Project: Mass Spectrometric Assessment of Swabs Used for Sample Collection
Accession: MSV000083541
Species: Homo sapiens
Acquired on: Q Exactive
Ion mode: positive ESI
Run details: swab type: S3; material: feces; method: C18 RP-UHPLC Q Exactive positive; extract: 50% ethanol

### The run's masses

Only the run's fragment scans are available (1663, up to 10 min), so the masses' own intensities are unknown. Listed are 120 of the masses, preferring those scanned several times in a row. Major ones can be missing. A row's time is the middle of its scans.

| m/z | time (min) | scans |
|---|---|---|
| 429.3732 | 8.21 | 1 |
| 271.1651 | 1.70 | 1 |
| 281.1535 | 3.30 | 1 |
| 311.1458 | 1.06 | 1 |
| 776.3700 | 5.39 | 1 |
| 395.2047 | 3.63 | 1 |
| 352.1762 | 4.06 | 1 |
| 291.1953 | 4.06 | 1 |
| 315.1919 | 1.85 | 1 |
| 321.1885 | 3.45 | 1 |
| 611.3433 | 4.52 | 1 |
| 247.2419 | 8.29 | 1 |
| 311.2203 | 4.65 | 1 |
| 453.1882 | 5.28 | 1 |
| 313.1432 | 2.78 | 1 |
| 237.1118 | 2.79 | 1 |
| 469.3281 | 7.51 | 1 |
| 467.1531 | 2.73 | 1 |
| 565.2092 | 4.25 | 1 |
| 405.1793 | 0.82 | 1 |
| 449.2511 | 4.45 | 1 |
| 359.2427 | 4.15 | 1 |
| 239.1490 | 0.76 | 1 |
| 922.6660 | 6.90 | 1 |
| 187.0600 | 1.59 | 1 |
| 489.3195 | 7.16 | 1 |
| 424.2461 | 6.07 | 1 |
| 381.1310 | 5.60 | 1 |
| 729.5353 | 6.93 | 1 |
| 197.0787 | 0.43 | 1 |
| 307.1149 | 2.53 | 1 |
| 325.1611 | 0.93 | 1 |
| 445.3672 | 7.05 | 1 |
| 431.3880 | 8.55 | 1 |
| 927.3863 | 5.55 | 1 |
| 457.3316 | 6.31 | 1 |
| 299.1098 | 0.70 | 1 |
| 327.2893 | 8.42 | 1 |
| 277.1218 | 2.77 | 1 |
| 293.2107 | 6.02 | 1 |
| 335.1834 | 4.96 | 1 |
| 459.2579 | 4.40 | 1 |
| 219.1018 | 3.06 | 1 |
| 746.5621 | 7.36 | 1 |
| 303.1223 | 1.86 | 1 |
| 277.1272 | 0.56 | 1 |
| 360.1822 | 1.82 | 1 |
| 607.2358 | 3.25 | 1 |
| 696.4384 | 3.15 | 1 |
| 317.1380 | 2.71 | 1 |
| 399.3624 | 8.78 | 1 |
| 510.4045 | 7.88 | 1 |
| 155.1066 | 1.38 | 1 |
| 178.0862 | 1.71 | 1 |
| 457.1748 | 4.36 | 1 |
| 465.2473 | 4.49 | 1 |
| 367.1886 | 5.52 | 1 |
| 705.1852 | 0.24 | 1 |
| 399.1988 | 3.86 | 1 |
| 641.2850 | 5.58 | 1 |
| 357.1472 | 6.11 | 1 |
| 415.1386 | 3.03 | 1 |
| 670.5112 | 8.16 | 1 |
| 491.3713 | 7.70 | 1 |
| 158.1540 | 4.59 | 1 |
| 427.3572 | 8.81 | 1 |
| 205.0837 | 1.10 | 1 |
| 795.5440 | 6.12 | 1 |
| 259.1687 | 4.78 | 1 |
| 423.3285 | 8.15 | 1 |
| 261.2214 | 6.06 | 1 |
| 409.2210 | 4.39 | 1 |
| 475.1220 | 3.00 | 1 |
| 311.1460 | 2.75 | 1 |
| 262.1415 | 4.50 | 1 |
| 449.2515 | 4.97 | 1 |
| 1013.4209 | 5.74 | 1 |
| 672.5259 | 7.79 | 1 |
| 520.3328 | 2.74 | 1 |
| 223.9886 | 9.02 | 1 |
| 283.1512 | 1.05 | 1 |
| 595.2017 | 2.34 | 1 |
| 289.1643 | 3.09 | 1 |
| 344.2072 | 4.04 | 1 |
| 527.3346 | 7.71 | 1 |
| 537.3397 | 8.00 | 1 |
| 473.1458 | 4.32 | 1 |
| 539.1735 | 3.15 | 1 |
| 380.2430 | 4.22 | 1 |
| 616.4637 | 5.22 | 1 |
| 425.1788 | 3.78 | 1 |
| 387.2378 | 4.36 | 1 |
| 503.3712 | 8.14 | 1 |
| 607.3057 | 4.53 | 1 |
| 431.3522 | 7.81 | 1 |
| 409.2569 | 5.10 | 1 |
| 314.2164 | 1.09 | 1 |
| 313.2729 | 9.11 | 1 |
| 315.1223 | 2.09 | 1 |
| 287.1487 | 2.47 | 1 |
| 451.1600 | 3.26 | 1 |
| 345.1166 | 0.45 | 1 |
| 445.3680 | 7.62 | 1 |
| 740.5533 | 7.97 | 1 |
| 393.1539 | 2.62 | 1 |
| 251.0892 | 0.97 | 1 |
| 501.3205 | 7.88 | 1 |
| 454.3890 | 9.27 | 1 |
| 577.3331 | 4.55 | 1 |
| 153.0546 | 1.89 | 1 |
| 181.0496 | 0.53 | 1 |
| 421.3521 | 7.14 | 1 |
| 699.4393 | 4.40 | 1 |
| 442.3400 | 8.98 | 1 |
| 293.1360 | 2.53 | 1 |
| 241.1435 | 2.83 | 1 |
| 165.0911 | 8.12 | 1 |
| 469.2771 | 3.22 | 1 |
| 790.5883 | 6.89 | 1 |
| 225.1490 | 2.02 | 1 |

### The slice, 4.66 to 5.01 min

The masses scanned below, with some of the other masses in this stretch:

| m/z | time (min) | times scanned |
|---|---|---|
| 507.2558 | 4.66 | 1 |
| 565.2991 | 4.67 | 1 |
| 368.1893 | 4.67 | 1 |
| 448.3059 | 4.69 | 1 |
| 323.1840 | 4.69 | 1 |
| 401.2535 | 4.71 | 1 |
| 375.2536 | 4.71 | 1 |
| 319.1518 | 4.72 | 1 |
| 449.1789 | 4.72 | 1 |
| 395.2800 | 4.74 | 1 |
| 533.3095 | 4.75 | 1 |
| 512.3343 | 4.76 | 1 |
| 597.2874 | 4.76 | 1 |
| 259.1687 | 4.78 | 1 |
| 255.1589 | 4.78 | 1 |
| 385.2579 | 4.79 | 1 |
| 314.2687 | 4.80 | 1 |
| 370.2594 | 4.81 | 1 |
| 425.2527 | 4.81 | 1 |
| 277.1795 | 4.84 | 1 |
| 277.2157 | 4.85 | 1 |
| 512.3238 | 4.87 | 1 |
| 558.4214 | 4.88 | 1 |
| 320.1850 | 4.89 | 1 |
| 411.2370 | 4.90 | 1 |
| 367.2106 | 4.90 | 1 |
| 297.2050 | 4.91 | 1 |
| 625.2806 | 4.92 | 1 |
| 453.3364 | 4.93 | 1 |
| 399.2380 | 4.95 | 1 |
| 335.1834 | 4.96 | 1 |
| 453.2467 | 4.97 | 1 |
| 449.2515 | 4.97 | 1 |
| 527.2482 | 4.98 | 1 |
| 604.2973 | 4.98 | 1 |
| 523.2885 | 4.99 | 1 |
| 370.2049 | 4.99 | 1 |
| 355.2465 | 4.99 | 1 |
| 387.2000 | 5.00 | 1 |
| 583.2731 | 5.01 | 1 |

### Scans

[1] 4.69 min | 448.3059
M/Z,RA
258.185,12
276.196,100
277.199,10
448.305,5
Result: Composition C26H42NO5+; not identified further. (p = 0.99).
Annotated peaks:
- m/z 258.185 C17H24NO+
- m/z 276.196 C17H26NO2+
- m/z 448.305 precursor

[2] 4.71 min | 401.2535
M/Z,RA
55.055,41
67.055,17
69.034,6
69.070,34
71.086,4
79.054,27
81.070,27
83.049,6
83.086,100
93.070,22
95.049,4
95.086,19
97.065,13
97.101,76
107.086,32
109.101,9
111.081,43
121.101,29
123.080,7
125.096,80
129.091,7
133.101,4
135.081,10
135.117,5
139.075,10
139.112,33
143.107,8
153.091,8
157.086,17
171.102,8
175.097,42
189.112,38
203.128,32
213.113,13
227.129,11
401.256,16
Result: C21H37O7+; most likely C21H36O7 as [M+H]+. No structure assigned. (p = 0.76).
Chance of each structure for C21H36O7 [M+H]+:
- Bonactin, CCC(O)CC1CCC(C(C)C(=O)OC(C)CC2CCC(C(C)C(=O)O)O2)O1, p=10%
- none of these, p=90%
Annotated peaks:
- m/z 55.055 C4H7+
- m/z 67.055 C5H7+
- m/z 69.034 C4H5O+
- m/z 69.070 C5H9+
- m/z 79.054 C6H7+
- m/z 81.070 C6H9+
- m/z 83.049 C5H7O+
- m/z 83.086 C6H11+
- m/z 93.070 C7H9+
- m/z 95.086 C7H11+
- m/z 97.065 C6H9O+
- m/z 97.101 C7H13+
- m/z 107.086 C8H11+
- m/z 109.101 C8H13+
- m/z 111.081 C7H11O+
- m/z 121.101 C9H13+
- m/z 123.080 C8H11O+
- m/z 125.096 C8H13O+
- m/z 129.091 C7H13O2+
- m/z 135.081 C9H11O+
- m/z 135.117 C10H15+
- m/z 139.075 C8H11O2+
- m/z 139.112 C9H15O+
- m/z 143.107 C8H15O2+
- m/z 153.091 C9H13O2+
- m/z 157.086 C8H13O3+
- m/z 171.102 C9H15O3+
- m/z 175.097 C8H15O4+
- m/z 189.112 C9H17O4+
- m/z 203.128 C10H19O4+
- m/z 213.113 C11H17O4+
- m/z 401.256 precursor

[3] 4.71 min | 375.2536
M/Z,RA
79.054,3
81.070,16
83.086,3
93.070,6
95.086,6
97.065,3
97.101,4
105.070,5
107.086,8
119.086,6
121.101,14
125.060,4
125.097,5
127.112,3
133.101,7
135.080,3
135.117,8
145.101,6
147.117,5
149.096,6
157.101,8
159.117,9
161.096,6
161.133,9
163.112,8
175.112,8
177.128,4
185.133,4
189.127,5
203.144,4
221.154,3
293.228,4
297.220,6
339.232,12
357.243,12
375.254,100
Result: C23H35O4+; most likely C23H34O4 as [M+H]+. No structure assigned. (p = 0.78).
Annotated peaks:
- m/z 79.054 C6H7+
- m/z 81.070 C6H9+
- m/z 83.086 C6H11+
- m/z 93.070 C7H9+
- m/z 95.086 C7H11+
- m/z 97.065 C6H9O+
- m/z 97.101 C7H13+
- m/z 105.070 C8H9+
- m/z 107.086 C8H11+
- m/z 119.086 C9H11+
- m/z 121.101 C9H13+
- m/z 125.060 C7H9O2+
- m/z 125.097 C8H13O+
- m/z 127.112 C8H15O+
- m/z 133.101 C10H13+
- m/z 135.080 C9H11O+
- m/z 135.117 C10H15+
- m/z 145.101 C11H13+
- m/z 147.117 C11H15+
- m/z 149.096 C10H13O+
- m/z 157.101 C12H13+
- m/z 159.117 C12H15+
- m/z 161.096 C11H13O+
- m/z 161.133 C12H17+
- m/z 163.112 C11H15O+
- m/z 175.112 C12H15O+
- m/z 177.128 C12H17O+
- m/z 185.133 C14H17+
- m/z 189.127 C13H17O+
- m/z 203.144 C14H19O+
- m/z 221.154 C14H21O2+
- m/z 293.228 C22H29+
- m/z 339.232 C23H31O2+
- m/z 357.243 C23H33O3+
- m/z 375.254 precursor

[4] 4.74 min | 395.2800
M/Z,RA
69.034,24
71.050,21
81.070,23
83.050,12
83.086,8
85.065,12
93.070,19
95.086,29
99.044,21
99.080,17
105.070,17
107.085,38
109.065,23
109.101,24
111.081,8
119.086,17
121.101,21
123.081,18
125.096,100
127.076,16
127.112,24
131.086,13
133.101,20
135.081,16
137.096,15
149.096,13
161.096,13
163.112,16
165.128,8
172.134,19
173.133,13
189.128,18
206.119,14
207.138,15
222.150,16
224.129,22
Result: Composition C23H39O5+; not identified further. (p = 1.00).
Annotated peaks:
- m/z 69.034 C4H5O+
- m/z 71.050 C4H7O+
- m/z 81.070 C6H9+
- m/z 83.050 C5H7O+
- m/z 83.086 C6H11+
- m/z 85.065 C5H9O+
- m/z 93.070 C7H9+
- m/z 95.086 C7H11+
- m/z 99.044 C5H7O2+
- m/z 99.080 C6H11O+
- m/z 105.070 C8H9+
- m/z 107.085 C8H11+
- m/z 109.065 C7H9O+
- m/z 109.101 C8H13+
- m/z 111.081 C7H11O+
- m/z 119.086 C9H11+
- m/z 121.101 C9H13+
- m/z 123.081 C8H11O+
- m/z 125.096 C8H13O+
- m/z 127.076 C7H11O2+
- m/z 127.112 C8H15O+
- m/z 131.086 C10H11+
- m/z 133.101 C10H13+
- m/z 135.081 C9H11O+
- m/z 137.096 C9H13O+
- m/z 149.096 C10H13O+
- m/z 161.096 C11H13O+
- m/z 163.112 C11H15O+
- m/z 165.128 C11H17O+
- m/z 173.133 C13H17+
- m/z 189.128 C13H17O+
- m/z 207.138 C13H19O2+

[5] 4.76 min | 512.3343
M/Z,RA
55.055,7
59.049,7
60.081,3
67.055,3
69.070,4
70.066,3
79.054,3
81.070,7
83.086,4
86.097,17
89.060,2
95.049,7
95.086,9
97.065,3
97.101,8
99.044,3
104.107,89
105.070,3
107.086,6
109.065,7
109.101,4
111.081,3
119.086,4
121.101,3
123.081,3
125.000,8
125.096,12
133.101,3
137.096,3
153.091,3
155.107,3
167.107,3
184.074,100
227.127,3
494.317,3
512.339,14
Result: Ion formula probably C24H51NO8P+. The call may need more than this one scan. (p = 0.59).
Annotated peaks:
- m/z 55.055 C4H7+
- m/z 59.049 C3H7O+
- m/z 81.070 C6H9+
- m/z 86.097 C5H12N+
- m/z 95.049 C6H7O+
- m/z 95.086 C7H11+
- m/z 97.101 C7H13+
- m/z 104.107 C5H14NO+
- m/z 107.086 C8H11+
- m/z 109.065 C7H9O+
- m/z 125.000 C2H6O4P+
- m/z 125.096 C8H13O+
- m/z 184.074 C5H15NO4P+
- m/z 512.339 precursor

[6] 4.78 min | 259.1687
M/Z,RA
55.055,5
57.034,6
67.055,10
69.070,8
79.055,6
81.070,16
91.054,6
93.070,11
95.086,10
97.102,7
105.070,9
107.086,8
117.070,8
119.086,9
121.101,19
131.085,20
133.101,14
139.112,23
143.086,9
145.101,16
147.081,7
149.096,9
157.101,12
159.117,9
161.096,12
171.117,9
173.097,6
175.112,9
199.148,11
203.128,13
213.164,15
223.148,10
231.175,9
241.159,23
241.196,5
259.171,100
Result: Composition C17H23O2+; not identified further. (p = 1.00).
Annotated peaks:
- m/z 55.055 C4H7+
- m/z 57.034 C3H5O+
- m/z 67.055 C5H7+
- m/z 69.070 C5H9+
- m/z 79.055 C6H7+
- m/z 81.070 C6H9+
- m/z 91.054 C7H7+
- m/z 93.070 C7H9+
- m/z 95.086 C7H11+
- m/z 97.102 C7H13+
- m/z 105.070 C8H9+
- m/z 107.086 C8H11+
- m/z 117.070 C9H9+
- m/z 119.086 C9H11+
- m/z 121.101 C9H13+
- m/z 131.085 C10H11+
- m/z 133.101 C10H13+
- m/z 139.112 C9H15O+
- m/z 143.086 C11H11+
- m/z 145.101 C11H13+
- m/z 147.081 C10H11O+
- m/z 149.096 C10H13O+
- m/z 157.101 C12H13+
- m/z 159.117 C12H15+
- m/z 161.096 C11H13O+
- m/z 171.117 C13H15+
- m/z 173.097 C12H13O+
- m/z 175.112 C12H15O+
- m/z 199.148 C15H19+
- m/z 213.164 C16H21+
- m/z 223.148 C17H19+
- m/z 231.175 C16H23O+
- m/z 241.159 C17H21O+
- m/z 259.171 precursor

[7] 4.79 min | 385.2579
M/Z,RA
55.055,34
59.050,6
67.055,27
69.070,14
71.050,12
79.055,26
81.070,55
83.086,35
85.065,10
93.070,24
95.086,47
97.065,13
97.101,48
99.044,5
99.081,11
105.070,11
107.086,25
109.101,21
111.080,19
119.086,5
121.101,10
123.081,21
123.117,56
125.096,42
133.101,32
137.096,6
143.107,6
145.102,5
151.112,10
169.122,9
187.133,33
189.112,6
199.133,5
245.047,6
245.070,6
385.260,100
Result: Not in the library, but it fragments like Bonactin (CCC(O)CC1CCC(C(C)C(=O)OC(C)CC2CCC(C(C)C(=O)O)O2)O1) offset by -15.9949 = -O. Likely C21H36O6, observed as [M+H]+. Treat the relationship as a lead only.
Annotated peaks:
- m/z 55.055 C4H7+
- m/z 59.050 C3H7O+
- m/z 67.055 C5H7+
- m/z 69.070 C5H9+
- m/z 71.050 C4H7O+
- m/z 79.055 C6H7+
- m/z 81.070 C6H9+
- m/z 83.086 C6H11+
- m/z 85.065 C5H9O+
- m/z 93.070 C7H9+
- m/z 95.086 C7H11+
- m/z 97.065 C6H9O+
- m/z 97.101 C7H13+
- m/z 99.044 C5H7O2+
- m/z 105.070 C8H9+
- m/z 107.086 C8H11+
- m/z 109.101 C8H13+
- m/z 111.080 C7H11O+
- m/z 121.101 C9H13+
- m/z 123.081 C8H11O+
- m/z 123.117 C9H15+
- m/z 125.096 C8H13O+
- m/z 133.101 C10H13+
- m/z 137.096 C9H13O+
- m/z 145.102 C11H13+
- m/z 151.112 C10H15O+
- m/z 169.122 C10H17O2+
- m/z 199.133 C11H19O3+
- m/z 385.260 precursor

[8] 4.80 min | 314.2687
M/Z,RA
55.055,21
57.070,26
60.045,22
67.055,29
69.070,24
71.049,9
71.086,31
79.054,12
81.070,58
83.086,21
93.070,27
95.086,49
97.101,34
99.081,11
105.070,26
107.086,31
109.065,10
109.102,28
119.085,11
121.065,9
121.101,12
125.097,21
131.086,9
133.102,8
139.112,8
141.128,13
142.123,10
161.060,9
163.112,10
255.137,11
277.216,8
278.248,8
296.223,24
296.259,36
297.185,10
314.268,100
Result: Composition C18H36NO3+; not identified further. (p = 1.00).
Annotated peaks:
- m/z 55.055 C4H7+
- m/z 57.070 C4H9+
- m/z 60.045 C2H6NO+
- m/z 67.055 C5H7+
- m/z 69.070 C5H9+
- m/z 71.049 C4H7O+
- m/z 71.086 C5H11+
- m/z 79.054 C6H7+
- m/z 81.070 C6H9+
- m/z 83.086 C6H11+
- m/z 93.070 C7H9+
- m/z 95.086 C7H11+
- m/z 97.101 C7H13+
- m/z 99.081 C6H11O+
- m/z 105.070 C8H9+
- m/z 107.086 C8H11+
- m/z 109.065 C7H9O+
- m/z 109.102 C8H13+
- m/z 119.085 C9H11+
- m/z 121.065 C8H9O+
- m/z 121.101 C9H13+
- m/z 125.097 C8H13O+
- m/z 131.086 C10H11+
- m/z 133.102 C10H13+
- m/z 139.112 C9H15O+
- m/z 141.128 C9H17O+
- m/z 142.123 C8H16NO+
- m/z 163.112 C11H15O+
- m/z 278.248 C18H32NO+
- m/z 296.259 C18H34NO2+
- m/z 314.268 precursor

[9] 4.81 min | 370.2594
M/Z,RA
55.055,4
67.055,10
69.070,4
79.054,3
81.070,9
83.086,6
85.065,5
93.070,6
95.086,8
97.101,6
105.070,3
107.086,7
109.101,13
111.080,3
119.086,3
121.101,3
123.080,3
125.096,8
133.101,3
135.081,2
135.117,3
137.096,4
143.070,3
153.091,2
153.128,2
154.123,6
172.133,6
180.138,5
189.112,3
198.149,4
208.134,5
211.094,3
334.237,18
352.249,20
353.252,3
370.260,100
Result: Composition C20H36NO5+; not identified further. (p = 0.99).
Annotated peaks:
- m/z 55.055 C4H7+
- m/z 67.055 C5H7+
- m/z 69.070 C5H9+
- m/z 79.054 C6H7+
- m/z 81.070 C6H9+
- m/z 83.086 C6H11+
- m/z 85.065 C5H9O+
- m/z 93.070 C7H9+
- m/z 95.086 C7H11+
- m/z 97.101 C7H13+
- m/z 105.070 C8H9+
- m/z 107.086 C8H11+
- m/z 109.101 C8H13+
- m/z 111.080 C7H11O+
- m/z 119.086 C9H11+
- m/z 121.101 C9H13+
- m/z 123.080 C8H11O+
- m/z 125.096 C8H13O+
- m/z 133.101 C10H13+
- m/z 135.081 C9H11O+
- m/z 135.117 C10H15+
- m/z 137.096 C9H13O+
- m/z 143.070 C7H11O3+
- m/z 153.091 C9H13O2+
- m/z 153.128 C10H17O+
- m/z 154.123 C9H16NO+
- m/z 172.133 C9H18NO2+
- m/z 180.138 C11H18NO+
- m/z 189.112 C9H17O4+
- m/z 198.149 C11H20NO2+
- m/z 208.134 C12H18NO2+
- m/z 334.237 C20H32NO3+
- m/z 352.249 C20H34NO4+
- m/z 370.260 precursor

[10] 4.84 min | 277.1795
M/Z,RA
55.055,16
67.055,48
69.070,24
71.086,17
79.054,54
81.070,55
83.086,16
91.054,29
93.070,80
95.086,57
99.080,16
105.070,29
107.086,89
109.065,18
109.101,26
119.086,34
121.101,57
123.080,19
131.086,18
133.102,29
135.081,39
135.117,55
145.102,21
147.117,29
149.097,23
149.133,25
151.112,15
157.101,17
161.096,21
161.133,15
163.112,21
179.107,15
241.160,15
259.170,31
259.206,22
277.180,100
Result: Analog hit: FA 18:2;O3 | [M+H-2H2O]+ | delta -16.0313 | -CH4. That gives C17H25O3+. The formula is firmer than the structure.
Annotated peaks:
- m/z 55.055 C4H7+
- m/z 67.055 C5H7+
- m/z 69.070 C5H9+
- m/z 79.054 C6H7+
- m/z 81.070 C6H9+
- m/z 83.086 C6H11+
- m/z 91.054 C7H7+
- m/z 93.070 C7H9+
- m/z 95.086 C7H11+
- m/z 105.070 C8H9+
- m/z 107.086 C8H11+
- m/z 109.065 C7H9O+
- m/z 109.101 C8H13+
- m/z 119.086 C9H11+
- m/z 121.101 C9H13+
- m/z 123.080 C8H11O+
- m/z 131.086 C10H11+
- m/z 133.102 C10H13+
- m/z 135.081 C9H11O+
- m/z 135.117 C10H15+
- m/z 145.102 C11H13+
- m/z 147.117 C11H15+
- m/z 149.097 C10H13O+
- m/z 149.133 C11H17+
- m/z 151.112 C10H15O+
- m/z 157.101 C12H13+
- m/z 161.133 C12H17+
- m/z 163.112 C11H15O+
- m/z 259.170 C17H23O2+
- m/z 277.180 precursor

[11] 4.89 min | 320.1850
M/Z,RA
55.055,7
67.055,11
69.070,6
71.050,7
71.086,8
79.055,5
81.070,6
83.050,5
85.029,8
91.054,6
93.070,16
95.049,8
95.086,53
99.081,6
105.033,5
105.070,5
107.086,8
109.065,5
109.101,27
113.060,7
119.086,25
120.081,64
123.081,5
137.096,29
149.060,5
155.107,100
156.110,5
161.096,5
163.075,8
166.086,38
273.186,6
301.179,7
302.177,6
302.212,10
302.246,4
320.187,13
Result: Composition C18H26NO4+; not identified further. (p = 0.99).
Annotated peaks:
- m/z 55.055 C4H7+
- m/z 67.055 C5H7+
- m/z 69.070 C5H9+
- m/z 71.050 C4H7O+
- m/z 71.086 C5H11+
- m/z 79.055 C6H7+
- m/z 81.070 C6H9+
- m/z 83.050 C5H7O+
- m/z 85.029 C4H5O2+
- m/z 91.054 C7H7+
- m/z 93.070 C7H9+
- m/z 95.049 C6H7O+
- m/z 95.086 C7H11+
- m/z 99.081 C6H11O+
- m/z 105.033 C7H5O+
- m/z 105.070 C8H9+
- m/z 107.086 C8H11+
- m/z 109.065 C7H9O+
- m/z 109.101 C8H13+
- m/z 113.060 C6H9O2+
- m/z 119.086 C9H11+
- m/z 120.081 C8H10N+
- m/z 123.081 C8H11O+
- m/z 137.096 C9H13O+
- m/z 149.060 C9H9O2+
- m/z 155.107 C9H15O2+
- m/z 161.096 C11H13O+
- m/z 163.075 C10H11O2+
- m/z 166.086 C9H12NO2+
- m/z 320.187 precursor

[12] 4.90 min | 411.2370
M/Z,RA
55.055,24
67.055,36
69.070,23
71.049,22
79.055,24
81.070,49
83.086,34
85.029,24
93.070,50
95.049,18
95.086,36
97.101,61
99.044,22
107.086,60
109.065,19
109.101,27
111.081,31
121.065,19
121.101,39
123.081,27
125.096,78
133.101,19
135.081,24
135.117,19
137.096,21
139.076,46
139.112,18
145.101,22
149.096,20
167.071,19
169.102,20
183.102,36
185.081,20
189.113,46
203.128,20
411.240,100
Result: Ion formula probably C22H35O7+. This ion alone may not settle the call. (p = 0.89).
Annotated peaks:
- m/z 55.055 C4H7+
- m/z 67.055 C5H7+
- m/z 69.070 C5H9+
- m/z 71.049 C4H7O+
- m/z 79.055 C6H7+
- m/z 81.070 C6H9+
- m/z 83.086 C6H11+
- m/z 85.029 C4H5O2+
- m/z 93.070 C7H9+
- m/z 95.049 C6H7O+
- m/z 95.086 C7H11+
- m/z 97.101 C7H13+
- m/z 99.044 C5H7O2+
- m/z 107.086 C8H11+
- m/z 109.065 C7H9O+
- m/z 109.101 C8H13+
- m/z 111.081 C7H11O+
- m/z 121.065 C8H9O+
- m/z 121.101 C9H13+
- m/z 123.081 C8H11O+
- m/z 125.096 C8H13O+
- m/z 133.101 C10H13+
- m/z 135.081 C9H11O+
- m/z 135.117 C10H15+
- m/z 137.096 C9H13O+
- m/z 139.076 C8H11O2+
- m/z 139.112 C9H15O+
- m/z 145.101 C11H13+
- m/z 149.096 C10H13O+
- m/z 167.071 C9H11O3+
- m/z 169.102 C13H13+
- m/z 183.102 C10H15O3+
- m/z 185.081 C9H13O4+
- m/z 189.113 C9H17O4+
- m/z 203.128 C10H19O4+
- m/z 411.240 precursor

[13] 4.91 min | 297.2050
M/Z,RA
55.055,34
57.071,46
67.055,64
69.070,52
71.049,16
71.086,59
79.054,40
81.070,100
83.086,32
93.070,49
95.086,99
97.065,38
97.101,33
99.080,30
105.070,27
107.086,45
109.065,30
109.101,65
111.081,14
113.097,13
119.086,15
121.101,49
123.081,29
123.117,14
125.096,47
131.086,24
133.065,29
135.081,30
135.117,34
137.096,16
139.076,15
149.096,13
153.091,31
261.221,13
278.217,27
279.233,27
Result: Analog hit: FA 18:3;O | [M+H]+ | delta +1.9793 | +O -CH2. Likely C17H28O4, observed as [M+H]+. Treat the relationship as a lead only.
Annotated peaks:
- m/z 55.055 C4H7+
- m/z 57.071 C4H9+
- m/z 67.055 C5H7+
- m/z 69.070 C5H9+
- m/z 71.049 C4H7O+
- m/z 71.086 C5H11+
- m/z 79.054 C6H7+
- m/z 81.070 C6H9+
- m/z 83.086 C6H11+
- m/z 93.070 C7H9+
- m/z 95.086 C7H11+
- m/z 97.065 C6H9O+
- m/z 97.101 C7H13+
- m/z 99.080 C6H11O+
- m/z 105.070 C8H9+
- m/z 107.086 C8H11+
- m/z 109.065 C7H9O+
- m/z 109.101 C8H13+
- m/z 111.081 C7H11O+
- m/z 113.097 C7H13O+
- m/z 119.086 C9H11+
- m/z 121.101 C9H13+
- m/z 123.081 C8H11O+
- m/z 123.117 C9H15+
- m/z 125.096 C8H13O+
- m/z 131.086 C10H11+
- m/z 133.065 C9H9O+
- m/z 135.081 C9H11O+
- m/z 135.117 C10H15+
- m/z 137.096 C9H13O+
- m/z 139.076 C8H11O2+
- m/z 149.096 C10H13O+
- m/z 153.091 C9H13O2+

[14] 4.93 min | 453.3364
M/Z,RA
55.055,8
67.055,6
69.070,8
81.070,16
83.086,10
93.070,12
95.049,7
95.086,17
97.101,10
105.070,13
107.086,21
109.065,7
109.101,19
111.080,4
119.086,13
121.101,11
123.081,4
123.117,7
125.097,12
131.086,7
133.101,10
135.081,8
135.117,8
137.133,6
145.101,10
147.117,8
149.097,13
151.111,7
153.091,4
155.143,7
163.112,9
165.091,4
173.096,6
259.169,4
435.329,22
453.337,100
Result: Composition C30H45O3+; not identified further. (p = 1.00).
Annotated peaks:
- m/z 55.055 C4H7+
- m/z 67.055 C5H7+
- m/z 69.070 C5H9+
- m/z 81.070 C6H9+
- m/z 83.086 C6H11+
- m/z 93.070 C7H9+
- m/z 95.049 C6H7O+
- m/z 95.086 C7H11+
- m/z 97.101 C7H13+
- m/z 105.070 C8H9+
- m/z 107.086 C8H11+
- m/z 109.065 C7H9O+
- m/z 109.101 C8H13+
- m/z 111.080 C7H11O+
- m/z 119.086 C9H11+
- m/z 121.101 C9H13+
- m/z 123.081 C8H11O+
- m/z 123.117 C9H15+
- m/z 125.097 C8H13O+
- m/z 131.086 C10H11+
- m/z 133.101 C10H13+
- m/z 135.081 C9H11O+
- m/z 135.117 C10H15+
- m/z 137.133 C10H17+
- m/z 145.101 C11H13+
- m/z 147.117 C11H15+
- m/z 149.097 C10H13O+
- m/z 151.111 C10H15O+
- m/z 153.091 C9H13O2+
- m/z 155.143 C10H19O+
- m/z 163.112 C11H15O+
- m/z 165.091 C10H13O2+
- m/z 173.096 C12H13O+
- m/z 259.169 C17H23O2+
- m/z 453.337 precursor

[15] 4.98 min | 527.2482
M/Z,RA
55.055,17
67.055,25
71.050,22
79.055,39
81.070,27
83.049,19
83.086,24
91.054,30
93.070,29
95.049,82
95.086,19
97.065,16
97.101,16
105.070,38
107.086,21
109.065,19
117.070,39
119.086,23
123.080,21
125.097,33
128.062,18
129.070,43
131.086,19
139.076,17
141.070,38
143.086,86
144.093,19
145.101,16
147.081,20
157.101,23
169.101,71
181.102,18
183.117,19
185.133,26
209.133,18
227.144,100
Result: Composition C26H39O11+; not identified further. (p = 0.98).
Annotated peaks:
- m/z 55.055 C4H7+
- m/z 67.055 C5H7+
- m/z 71.050 C4H7O+
- m/z 79.055 C6H7+
- m/z 81.070 C6H9+
- m/z 83.049 C5H7O+
- m/z 83.086 C6H11+
- m/z 91.054 C7H7+
- m/z 93.070 C7H9+
- m/z 95.049 C6H7O+
- m/z 95.086 C7H11+
- m/z 97.065 C6H9O+
- m/z 97.101 C7H13+
- m/z 105.070 C8H9+
- m/z 107.086 C8H11+
- m/z 109.065 C7H9O+
- m/z 117.070 C9H9+
- m/z 119.086 C9H11+
- m/z 123.080 C8H11O+
- m/z 125.097 C8H13O+
- m/z 128.062 C10H8+•
- m/z 129.070 C10H9+
- m/z 131.086 C10H11+
- m/z 139.076 C8H11O2+
- m/z 141.070 C11H9+
- m/z 143.086 C11H11+
- m/z 144.093 C11H12+•
- m/z 145.101 C11H13+
- m/z 147.081 C10H11O+
- m/z 157.101 C12H13+
- m/z 169.101 C13H13+
- m/z 181.102 C14H13+
- m/z 183.117 C14H15+
- m/z 185.133 C14H17+
- m/z 209.133 C16H17+
- m/z 227.144 C16H19O+

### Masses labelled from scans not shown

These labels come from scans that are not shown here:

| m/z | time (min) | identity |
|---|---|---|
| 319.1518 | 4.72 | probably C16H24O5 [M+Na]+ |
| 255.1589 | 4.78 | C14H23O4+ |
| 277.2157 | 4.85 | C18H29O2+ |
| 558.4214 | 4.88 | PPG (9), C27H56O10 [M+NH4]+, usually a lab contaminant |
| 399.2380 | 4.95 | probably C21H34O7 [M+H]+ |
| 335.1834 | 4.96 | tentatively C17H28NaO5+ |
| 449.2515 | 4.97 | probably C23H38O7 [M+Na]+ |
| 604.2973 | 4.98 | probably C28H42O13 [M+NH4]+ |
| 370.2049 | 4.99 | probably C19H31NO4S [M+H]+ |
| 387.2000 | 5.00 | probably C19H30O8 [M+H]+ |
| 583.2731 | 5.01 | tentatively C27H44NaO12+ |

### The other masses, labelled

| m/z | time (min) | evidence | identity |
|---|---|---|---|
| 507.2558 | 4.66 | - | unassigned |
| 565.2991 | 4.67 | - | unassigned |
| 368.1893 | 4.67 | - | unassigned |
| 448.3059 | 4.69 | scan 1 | C26H42NO5+ |
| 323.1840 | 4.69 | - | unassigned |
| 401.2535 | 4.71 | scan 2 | probably C21H36O7 [M+H]+ |
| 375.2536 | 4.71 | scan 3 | probably C23H34O4 [M+H]+ |
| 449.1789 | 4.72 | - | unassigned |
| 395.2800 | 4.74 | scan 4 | C23H39O5+ |
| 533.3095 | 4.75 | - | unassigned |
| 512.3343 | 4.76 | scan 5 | tentatively C24H51NO8P+ |
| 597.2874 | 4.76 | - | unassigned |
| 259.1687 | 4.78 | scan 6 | C17H23O2+ |
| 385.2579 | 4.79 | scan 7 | probably C21H36O6 [M+H]+ |
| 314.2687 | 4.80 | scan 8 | C18H36NO3+ |
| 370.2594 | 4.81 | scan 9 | C20H36NO5+ |
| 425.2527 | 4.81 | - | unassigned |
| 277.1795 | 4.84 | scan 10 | C17H25O3+ |
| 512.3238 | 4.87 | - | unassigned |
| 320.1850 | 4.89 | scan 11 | C18H26NO4+ |
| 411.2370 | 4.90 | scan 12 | tentatively C22H35O7+ |
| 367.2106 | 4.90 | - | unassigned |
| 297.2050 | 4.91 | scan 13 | probably C17H28O4 [M+H]+ |
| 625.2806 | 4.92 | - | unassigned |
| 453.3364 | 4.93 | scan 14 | C30H45O3+ |
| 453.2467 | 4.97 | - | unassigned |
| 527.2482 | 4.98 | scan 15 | C26H39O11+ |
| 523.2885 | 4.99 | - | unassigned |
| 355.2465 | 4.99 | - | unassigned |